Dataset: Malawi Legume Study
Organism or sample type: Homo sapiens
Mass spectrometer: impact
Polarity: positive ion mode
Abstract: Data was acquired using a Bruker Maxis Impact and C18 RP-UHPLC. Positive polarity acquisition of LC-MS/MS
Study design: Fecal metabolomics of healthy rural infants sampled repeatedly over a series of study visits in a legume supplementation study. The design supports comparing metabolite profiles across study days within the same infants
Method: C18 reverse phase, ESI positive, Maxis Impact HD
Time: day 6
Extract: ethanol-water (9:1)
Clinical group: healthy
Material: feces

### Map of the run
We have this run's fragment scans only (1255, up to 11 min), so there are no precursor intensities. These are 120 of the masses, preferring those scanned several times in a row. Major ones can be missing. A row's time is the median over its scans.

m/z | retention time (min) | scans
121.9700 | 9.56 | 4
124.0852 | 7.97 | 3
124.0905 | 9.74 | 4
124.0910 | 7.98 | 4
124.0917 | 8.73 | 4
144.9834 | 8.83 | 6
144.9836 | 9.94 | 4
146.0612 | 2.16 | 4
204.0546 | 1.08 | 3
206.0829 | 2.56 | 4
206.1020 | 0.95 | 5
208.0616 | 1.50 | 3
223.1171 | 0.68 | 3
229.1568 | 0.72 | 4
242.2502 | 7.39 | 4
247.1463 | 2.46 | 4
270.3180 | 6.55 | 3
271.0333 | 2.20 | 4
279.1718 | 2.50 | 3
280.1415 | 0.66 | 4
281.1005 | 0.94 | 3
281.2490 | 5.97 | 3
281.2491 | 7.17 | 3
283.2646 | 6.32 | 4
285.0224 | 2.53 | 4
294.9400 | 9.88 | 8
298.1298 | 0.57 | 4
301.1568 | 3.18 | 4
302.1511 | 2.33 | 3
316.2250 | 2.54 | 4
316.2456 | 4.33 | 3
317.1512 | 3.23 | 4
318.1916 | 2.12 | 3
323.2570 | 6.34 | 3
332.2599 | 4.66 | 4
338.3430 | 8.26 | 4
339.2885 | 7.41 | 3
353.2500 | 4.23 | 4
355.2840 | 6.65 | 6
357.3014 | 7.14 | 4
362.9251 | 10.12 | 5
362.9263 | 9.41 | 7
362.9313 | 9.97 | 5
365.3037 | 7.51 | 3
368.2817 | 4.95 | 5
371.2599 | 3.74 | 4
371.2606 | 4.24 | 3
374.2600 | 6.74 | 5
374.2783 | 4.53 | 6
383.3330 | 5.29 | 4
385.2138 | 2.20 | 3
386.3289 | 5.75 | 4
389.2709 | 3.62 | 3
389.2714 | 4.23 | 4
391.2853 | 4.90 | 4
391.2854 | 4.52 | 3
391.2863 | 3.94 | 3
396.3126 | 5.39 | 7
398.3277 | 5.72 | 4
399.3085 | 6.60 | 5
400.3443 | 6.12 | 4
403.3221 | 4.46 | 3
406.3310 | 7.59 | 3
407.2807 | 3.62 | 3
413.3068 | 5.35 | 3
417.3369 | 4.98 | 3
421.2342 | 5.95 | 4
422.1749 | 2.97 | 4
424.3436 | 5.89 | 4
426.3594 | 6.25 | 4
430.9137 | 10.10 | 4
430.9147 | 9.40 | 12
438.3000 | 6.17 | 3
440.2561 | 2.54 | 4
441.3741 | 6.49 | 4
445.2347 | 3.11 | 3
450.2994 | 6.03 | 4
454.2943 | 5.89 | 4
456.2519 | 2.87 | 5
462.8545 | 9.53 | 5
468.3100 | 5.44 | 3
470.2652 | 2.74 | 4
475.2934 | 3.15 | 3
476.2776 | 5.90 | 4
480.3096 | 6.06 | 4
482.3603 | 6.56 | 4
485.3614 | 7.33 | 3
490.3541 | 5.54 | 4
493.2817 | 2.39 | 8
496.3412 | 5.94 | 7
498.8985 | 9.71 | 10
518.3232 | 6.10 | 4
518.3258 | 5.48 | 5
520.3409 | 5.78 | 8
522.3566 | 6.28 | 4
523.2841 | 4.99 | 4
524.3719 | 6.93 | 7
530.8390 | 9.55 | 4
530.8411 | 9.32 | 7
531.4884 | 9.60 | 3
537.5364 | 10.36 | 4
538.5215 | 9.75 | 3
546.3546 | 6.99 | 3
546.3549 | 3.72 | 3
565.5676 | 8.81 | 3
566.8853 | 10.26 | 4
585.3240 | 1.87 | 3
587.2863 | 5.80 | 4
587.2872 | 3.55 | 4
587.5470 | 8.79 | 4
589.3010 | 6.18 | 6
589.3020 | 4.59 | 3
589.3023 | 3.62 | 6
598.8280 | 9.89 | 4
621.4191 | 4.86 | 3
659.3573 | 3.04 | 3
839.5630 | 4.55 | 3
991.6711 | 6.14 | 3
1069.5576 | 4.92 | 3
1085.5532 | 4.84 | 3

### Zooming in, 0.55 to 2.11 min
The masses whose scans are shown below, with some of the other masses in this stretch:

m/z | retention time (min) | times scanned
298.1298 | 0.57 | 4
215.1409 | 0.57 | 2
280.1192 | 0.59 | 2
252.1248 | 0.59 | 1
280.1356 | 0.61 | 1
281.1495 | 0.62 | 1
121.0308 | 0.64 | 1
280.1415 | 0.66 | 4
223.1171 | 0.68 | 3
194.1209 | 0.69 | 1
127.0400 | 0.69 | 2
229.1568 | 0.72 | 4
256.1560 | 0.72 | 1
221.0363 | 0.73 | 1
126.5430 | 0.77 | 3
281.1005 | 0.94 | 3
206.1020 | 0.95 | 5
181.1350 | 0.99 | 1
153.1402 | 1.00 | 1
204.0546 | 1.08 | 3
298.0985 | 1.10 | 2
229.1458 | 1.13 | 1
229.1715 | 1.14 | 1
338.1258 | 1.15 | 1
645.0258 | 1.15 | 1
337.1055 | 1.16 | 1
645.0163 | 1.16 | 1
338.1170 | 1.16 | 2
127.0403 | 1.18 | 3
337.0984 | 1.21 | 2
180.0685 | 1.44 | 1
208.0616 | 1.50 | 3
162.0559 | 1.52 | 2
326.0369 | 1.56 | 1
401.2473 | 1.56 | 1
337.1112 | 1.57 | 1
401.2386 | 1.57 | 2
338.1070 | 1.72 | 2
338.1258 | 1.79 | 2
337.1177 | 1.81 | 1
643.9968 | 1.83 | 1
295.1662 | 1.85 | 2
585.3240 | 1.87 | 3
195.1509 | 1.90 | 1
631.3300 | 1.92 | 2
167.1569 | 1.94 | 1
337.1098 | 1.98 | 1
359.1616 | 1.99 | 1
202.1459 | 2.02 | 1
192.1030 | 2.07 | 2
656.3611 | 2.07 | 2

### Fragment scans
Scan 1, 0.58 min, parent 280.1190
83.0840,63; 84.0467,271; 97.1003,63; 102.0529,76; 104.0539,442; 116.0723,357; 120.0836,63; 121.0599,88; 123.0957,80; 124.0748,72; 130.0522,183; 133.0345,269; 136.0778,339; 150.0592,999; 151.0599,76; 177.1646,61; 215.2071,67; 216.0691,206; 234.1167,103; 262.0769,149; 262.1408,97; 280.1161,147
Ion formula probably C14H18NO5+. Another ion of the same compound would help confirm this. Some main peaks are unassigned, so the spectrum may be mixed.

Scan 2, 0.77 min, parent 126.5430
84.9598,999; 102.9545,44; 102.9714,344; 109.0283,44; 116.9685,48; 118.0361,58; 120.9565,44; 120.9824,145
Likely inorganic or metal-containing ion.

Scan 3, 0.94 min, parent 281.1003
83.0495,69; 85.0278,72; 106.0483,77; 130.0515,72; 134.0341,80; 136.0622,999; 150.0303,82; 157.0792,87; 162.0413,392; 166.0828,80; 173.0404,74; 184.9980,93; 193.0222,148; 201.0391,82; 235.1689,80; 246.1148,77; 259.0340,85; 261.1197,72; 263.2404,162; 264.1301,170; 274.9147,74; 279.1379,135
Ion C10H13N6O4+, likely [M+H]+ of C10H12N6O4; structure open. A better scan would help confirm this.
Assigned peaks:
83.0495 = C5H7O+ (loss of C5H6N6O3)
85.0278 = C4H5O2+ (loss of C6H8N6O2)
130.0515 = C5H8NO3+ (loss of C5H5N5O)
134.0341 = C6H4N3O+ (loss of C4H9N3O3)
150.0303 = C6H4N3O2+ (loss of C4H9N3O2)
162.0413 = C6H4N5O+ (loss of C4H9NO3)
201.0391 = C9H5N4O2+

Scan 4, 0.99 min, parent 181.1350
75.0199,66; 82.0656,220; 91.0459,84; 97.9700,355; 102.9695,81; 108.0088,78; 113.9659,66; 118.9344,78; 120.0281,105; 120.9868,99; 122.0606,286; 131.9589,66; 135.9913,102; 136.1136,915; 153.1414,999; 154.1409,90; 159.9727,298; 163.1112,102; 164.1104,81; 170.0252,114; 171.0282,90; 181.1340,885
The ion is C10H17N2O+. A better scan would help confirm this.

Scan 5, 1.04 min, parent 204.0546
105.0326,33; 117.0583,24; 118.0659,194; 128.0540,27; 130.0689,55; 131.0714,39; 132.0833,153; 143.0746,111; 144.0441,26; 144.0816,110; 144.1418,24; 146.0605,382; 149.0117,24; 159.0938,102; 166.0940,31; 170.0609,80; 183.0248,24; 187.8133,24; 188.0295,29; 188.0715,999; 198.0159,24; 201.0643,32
Reads as calcium adduct ion (CaC6H14NO4+).

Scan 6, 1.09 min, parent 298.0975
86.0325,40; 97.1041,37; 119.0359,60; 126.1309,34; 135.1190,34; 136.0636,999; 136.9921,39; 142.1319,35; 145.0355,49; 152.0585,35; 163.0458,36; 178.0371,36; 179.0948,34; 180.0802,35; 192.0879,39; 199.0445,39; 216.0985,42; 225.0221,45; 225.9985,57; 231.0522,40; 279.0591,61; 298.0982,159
[M+H]+ of C11H15N5O3S; best candidate, uncertain: 5'-methylthioadenosine, CSCC1OC(n2cnc3c(N)ncnc32)C(O)C1O.
Ranked candidates for C11H15N5O3S [M+H]+:
0.66 5'-methylthioadenosine, CSCC1OC(n2cnc3c(N)ncnc32)C(O)C1O
0.05 CC1(n2cnc3c(N)ncnc32)OC(CO)C(O)C1S
0.03 CSC1C(O)C(CO)OC1n1cnc2c(N)ncnc21
0.26 none of these
Assigned peaks:
119.0359 = C5H3N4+ (loss of C6H13NO3S)
298.0982 = C11H16N5O3S+ precursor

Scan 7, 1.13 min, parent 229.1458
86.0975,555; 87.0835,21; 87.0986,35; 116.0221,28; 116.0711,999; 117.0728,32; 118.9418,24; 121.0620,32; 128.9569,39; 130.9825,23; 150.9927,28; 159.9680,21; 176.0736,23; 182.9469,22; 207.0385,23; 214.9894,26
Fragments with one fitting formula: 86.0975 C5H12N+. Commonly read as 86.0975 (leucine or isoleucine immonium), though other structures fit. Formula: undetermined. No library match.

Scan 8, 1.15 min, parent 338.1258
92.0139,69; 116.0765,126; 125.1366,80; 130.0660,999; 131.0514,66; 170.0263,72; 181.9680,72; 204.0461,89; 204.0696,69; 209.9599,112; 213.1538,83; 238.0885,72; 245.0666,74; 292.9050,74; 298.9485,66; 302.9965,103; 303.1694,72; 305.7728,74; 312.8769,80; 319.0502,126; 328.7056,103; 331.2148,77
Ion formula probably C16H20NO7+. A better scan would help confirm this.
Assigned peaks:
130.0660 = C9H8N+
238.0885 = C15H12NO2+
245.0666 = C10H13O7+ (loss of C6H7N)

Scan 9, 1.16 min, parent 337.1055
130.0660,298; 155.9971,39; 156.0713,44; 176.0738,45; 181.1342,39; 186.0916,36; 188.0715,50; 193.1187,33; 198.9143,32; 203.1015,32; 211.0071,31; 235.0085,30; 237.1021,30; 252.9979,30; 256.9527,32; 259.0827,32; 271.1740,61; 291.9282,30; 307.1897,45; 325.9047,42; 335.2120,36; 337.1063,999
Ion formula probably C18H18NaO5+. Another ion of the same compound would help confirm this.

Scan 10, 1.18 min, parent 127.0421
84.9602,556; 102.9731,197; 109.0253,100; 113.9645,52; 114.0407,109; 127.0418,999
Likely inorganic or metal-containing ion. A better scan would help confirm this.

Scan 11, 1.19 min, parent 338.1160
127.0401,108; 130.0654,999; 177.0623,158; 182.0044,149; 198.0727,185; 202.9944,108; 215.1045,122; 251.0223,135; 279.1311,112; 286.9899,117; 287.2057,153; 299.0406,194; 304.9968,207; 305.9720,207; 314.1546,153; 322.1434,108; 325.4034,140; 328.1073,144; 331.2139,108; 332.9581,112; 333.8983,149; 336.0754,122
Tentative formulas, best first: C16H18F2N3OS+, score 0.69. Top candidate: [M+H]+ of C16H17F2N3OS. Under C16H18F2N3OS+: fragments: 279.1311 C15H17F2N2O+, 127.0401 C4H9F2S+. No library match.

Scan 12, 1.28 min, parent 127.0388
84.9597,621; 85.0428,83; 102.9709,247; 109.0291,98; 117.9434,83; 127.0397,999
Ion formula probably C6H7O3+. A better scan would help confirm this.

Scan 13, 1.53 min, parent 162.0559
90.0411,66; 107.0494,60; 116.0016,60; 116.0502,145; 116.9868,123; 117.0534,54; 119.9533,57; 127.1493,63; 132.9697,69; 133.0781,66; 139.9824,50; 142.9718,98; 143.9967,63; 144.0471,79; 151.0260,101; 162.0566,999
Ion formula probably C9H8NO2+. Possibly formed in the source.

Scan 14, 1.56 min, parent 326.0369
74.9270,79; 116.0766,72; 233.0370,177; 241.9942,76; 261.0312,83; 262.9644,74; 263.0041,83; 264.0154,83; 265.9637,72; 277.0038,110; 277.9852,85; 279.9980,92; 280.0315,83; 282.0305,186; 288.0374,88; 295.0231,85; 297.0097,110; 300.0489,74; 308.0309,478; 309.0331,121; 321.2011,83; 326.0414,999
Ion formula probably C11H12N5O3S2+. A better scan would help confirm this.

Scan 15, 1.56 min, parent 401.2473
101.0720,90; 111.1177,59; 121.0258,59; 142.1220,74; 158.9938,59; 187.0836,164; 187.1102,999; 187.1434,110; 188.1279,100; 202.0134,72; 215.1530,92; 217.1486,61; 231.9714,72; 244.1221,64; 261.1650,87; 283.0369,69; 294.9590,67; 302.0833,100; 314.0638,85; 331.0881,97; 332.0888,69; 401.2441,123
Ion formula probably C23H33N2O4+. A better scan would help confirm this.
Ranked candidates for C23H32N2O4 [M+H]+:
0.12 Pinoxaden, CCc1cc(C)cc(CC)c1-c1c(OC(=O)C(C)(C)C)n2n(c1=O)CCOCC2
0.88 none of these
Assigned peaks:
101.0720 = C4H9N2O+
111.1177 = C8H15+
121.0258 = C2H5N2O4+
142.1220 = C8H16NO+
187.1102 = C13H15O+
187.1434 = C9H19N2O2+
188.1279 = C9H18NO3+
215.1530 = C14H19N2+ (loss of C9H14O4)
261.1650 = C20H21+
401.2441 = C23H33N2O4+ precursor

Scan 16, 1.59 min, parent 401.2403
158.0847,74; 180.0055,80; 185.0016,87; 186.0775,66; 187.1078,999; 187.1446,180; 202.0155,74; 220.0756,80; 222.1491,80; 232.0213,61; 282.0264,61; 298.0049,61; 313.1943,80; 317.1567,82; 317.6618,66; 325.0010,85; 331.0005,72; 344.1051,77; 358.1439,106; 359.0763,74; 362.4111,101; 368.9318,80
Ion C18H33N4O6+, likely [M+H]+ of C18H32N4O6; structure open. A better scan would help confirm this.
Ranked candidates for C18H32N4O6 [M+H]+:
0.04 CCC(C)C(NC(=O)C(N)C(C)O)C(=O)N1CCCC1C(=O)NC(C)C(=O)O (in silico)
0.03 CC(C)CC(NC(=O)C(N)C(C)O)C(=O)N1CCCC1C(=O)NC(C)C(=O)O (in silico)
0.03 COC(=O)CNC(=O)C1CCCN1C(=O)C(CC(C)C)NC(=O)C(N)C(C)O (in silico)
0.90 none of these
Assigned peaks:
186.0775 = C8H12NO4+
187.1078 = C8H15N2O3+
187.1446 = C9H19N2O2+
220.0756 = C15H10NO+
222.1491 = C13H20NO2+ (loss of C5H13N3O4)

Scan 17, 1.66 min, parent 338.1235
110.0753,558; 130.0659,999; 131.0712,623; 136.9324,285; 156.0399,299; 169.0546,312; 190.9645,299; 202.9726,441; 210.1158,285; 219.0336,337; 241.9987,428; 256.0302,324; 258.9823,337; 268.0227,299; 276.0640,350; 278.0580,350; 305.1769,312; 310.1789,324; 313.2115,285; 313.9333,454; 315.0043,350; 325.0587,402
The ion is C16H20NO7+. A better scan would help confirm this.

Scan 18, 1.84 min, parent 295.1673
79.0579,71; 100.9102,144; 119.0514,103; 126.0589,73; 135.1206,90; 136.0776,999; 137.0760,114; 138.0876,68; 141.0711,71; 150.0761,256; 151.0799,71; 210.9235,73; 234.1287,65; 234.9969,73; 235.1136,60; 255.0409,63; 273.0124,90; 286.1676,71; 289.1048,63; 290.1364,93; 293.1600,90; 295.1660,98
Ion C15H23N2O4+, likely [M+H]+ of C15H22N2O4; structure open. Some main peaks are unassigned, so the spectrum may be mixed.

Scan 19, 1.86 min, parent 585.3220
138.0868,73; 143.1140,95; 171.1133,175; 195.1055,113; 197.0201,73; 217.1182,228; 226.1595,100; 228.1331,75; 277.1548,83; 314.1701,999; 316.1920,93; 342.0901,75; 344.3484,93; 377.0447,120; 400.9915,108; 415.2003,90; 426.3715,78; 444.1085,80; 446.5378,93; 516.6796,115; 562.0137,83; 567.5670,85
Ion C26H45N6O9+, likely [M+H]+ of C26H44N6O9; structure open. Likely class: Polypeptides. A better scan would help confirm this.
Ranked candidates for C26H44N6O9 [M+H]+:
0.12 CC(N)C(=O)NC(C(=O)NC(C(=O)N1CCCC1C(=O)N1CCCC1C(=O)NC(C(=O)O)C(C)O)C(C)O)C(C)C (in silico)
0.88 none of these
Assigned peaks:
138.0868 = C3H12N3O3+
171.1133 = C8H15N2O2+
197.0201 = C7H5N2O5+
226.1595 = C16H20N+
228.1331 = C10H18N3O3+
277.1548 = C15H21N2O3+
316.1920 = C19H26NO3+
342.0901 = C13H16N3O8+

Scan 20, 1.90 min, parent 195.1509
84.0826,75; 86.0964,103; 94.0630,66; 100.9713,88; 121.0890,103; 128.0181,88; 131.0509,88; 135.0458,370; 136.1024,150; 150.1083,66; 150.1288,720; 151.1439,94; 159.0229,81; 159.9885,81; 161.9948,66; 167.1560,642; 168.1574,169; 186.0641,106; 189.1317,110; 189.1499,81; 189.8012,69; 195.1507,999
Ion formula probably C11H19N2O+.
Assigned peaks:
84.0826 = C5H10N+ (loss of C6H9NO)
86.0964 = C5H12N+ (loss of C6H7NO)
150.1288 = C10H16N+ (loss of CH3NO)
167.1560 = C10H19N2+ (loss of CO)
195.1507 = C11H19N2O+ precursor

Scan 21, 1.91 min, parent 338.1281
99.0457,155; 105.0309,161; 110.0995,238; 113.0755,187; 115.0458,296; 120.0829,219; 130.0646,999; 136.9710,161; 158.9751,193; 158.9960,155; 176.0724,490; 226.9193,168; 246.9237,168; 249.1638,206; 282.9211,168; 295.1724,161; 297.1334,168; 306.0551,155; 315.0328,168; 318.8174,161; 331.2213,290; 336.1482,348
Ion formula probably C16H20NO7+. A better scan would help confirm this.

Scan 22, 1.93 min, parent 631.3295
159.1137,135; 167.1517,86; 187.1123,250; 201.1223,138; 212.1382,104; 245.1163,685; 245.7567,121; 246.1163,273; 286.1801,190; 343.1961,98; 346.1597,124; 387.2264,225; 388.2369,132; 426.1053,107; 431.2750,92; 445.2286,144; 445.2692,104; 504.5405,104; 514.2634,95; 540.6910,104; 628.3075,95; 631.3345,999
Ion C27H47N6O11+, likely [M+H]+ of C27H46N6O11; structure open. A better scan would help confirm this.
Assigned peaks:
159.1137 = C7H15N2O2+
187.1123 = C13H15O+
201.1223 = C9H17N2O3+
212.1382 = C10H18N3O2+
286.1801 = C18H24NO2+
631.3345 = C27H47N6O11+ precursor

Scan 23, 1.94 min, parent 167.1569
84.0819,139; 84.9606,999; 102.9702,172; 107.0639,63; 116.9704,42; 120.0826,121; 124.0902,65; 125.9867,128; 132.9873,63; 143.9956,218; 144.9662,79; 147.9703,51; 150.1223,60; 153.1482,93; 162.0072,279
Fragments with one fitting formula: 84.0819 C5H10N+. Formula: undetermined. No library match.

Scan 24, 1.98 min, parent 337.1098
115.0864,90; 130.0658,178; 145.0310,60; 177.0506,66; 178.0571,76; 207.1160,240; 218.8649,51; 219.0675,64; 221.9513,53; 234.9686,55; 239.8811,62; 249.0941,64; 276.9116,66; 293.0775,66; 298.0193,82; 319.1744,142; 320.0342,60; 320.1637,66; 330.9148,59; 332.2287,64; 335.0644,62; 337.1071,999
Fragments with one fitting formula: 130.0658 C9H8N+, 115.0864 C5H11N2O+. Commonly read as 130.0658 (indole methylene), though other structures fit. Formula: undetermined. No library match.

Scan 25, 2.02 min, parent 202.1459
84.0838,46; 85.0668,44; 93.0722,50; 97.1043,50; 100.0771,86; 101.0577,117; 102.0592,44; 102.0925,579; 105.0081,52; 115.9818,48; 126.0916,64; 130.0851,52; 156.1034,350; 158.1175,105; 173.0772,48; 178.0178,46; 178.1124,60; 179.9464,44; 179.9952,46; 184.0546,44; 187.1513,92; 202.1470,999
Precursor loses C2H6O to 156.1034. Fragments with one fitting formula: 156.1034 C8H14NO2+, 100.0771 C5H10NO+. Tentative formulas, best first: C10H20NO3+, score 0.28. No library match.

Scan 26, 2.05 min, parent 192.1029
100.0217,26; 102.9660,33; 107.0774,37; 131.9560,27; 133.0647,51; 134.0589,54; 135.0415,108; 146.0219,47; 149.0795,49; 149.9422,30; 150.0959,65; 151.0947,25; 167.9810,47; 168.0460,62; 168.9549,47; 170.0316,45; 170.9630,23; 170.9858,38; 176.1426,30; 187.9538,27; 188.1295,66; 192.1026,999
The ion is C11H14NO2+. A better scan would help confirm this.

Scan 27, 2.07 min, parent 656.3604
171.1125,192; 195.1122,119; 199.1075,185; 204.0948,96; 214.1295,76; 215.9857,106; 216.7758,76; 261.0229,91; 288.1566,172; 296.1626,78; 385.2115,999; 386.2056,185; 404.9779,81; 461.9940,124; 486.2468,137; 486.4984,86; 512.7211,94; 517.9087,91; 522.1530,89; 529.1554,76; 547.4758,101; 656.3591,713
Ion C29H50N7O10+, likely [M+H]+ of C29H49N7O10; structure open. A better scan would help confirm this.
Ranked candidates for C29H49N7O10 [M+H]+:
0.11 CC(N)C(=O)NC(C(=O)NC(C(=O)N1CCCC1C(=O)N1CCCC1C(=O)NC(C(=O)NC(C)C(=O)O)C(C)O)C(C)O)C(C)C (in silico)
0.89 none of these
Assigned peaks:
171.1125 = C8H15N2O2+
195.1122 = C10H15N2O2+
199.1075 = C9H15N2O3+
214.1295 = C8H16N5O2+
656.3591 = C29H50N7O10+ precursor

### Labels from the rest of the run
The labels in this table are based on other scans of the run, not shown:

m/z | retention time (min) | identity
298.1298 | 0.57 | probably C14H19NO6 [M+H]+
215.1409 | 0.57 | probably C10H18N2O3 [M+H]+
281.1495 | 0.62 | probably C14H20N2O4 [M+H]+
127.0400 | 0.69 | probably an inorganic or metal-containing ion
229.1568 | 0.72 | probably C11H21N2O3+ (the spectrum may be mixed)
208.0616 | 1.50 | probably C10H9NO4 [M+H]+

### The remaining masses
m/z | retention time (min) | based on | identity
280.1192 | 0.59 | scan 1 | tentatively C14H18NO5+ (the spectrum may be mixed)
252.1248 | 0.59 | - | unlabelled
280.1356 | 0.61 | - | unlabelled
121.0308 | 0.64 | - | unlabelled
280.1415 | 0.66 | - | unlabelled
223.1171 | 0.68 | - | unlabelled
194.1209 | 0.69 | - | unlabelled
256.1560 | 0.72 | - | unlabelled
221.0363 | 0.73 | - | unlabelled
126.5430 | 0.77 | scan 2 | probably an inorganic or metal-containing ion
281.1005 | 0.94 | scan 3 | probably C10H12N6O4 [M+H]+
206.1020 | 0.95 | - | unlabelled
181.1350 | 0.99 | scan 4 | probably C10H17N2O+
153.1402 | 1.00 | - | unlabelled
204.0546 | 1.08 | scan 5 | probably a calcium adduct ion
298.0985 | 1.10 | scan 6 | tentatively 5'-methylthioadenosine, C11H15N5O3S [M+H]+
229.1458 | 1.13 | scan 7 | unlabelled
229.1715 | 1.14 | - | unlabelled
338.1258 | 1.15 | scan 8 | tentatively C16H20NO7+
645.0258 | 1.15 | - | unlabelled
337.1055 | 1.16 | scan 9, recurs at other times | tentatively C18H18NaO5+ (perhaps background, or a peak's tail)
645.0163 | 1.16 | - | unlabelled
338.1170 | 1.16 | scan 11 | unlabelled
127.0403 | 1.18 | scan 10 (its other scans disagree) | probably an inorganic or metal-containing ion
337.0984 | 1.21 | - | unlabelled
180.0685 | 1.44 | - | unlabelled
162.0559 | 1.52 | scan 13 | tentatively C9H8NO2+
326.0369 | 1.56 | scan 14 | tentatively C11H12N5O3S2+
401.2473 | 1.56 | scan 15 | tentatively C23H33N2O4+
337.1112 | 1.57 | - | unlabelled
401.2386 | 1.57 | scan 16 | probably C18H32N4O6 [M+H]+
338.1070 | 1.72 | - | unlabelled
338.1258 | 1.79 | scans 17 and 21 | probably C16H20NO7+
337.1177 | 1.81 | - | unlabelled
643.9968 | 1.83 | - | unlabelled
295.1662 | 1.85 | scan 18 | probably C15H22N2O4 [M+H]+ (the spectrum may be mixed)
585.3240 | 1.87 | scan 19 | probably C26H44N6O9 [M+H]+
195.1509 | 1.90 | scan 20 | tentatively C11H19N2O+
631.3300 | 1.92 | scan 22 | probably C27H46N6O11 [M+H]+
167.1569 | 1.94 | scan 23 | unlabelled
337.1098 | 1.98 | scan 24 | unlabelled
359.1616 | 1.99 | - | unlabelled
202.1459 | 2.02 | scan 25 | unlabelled
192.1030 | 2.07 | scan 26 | probably C11H14NO2+
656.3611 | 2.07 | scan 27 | probably C29H49N7O10 [M+H]+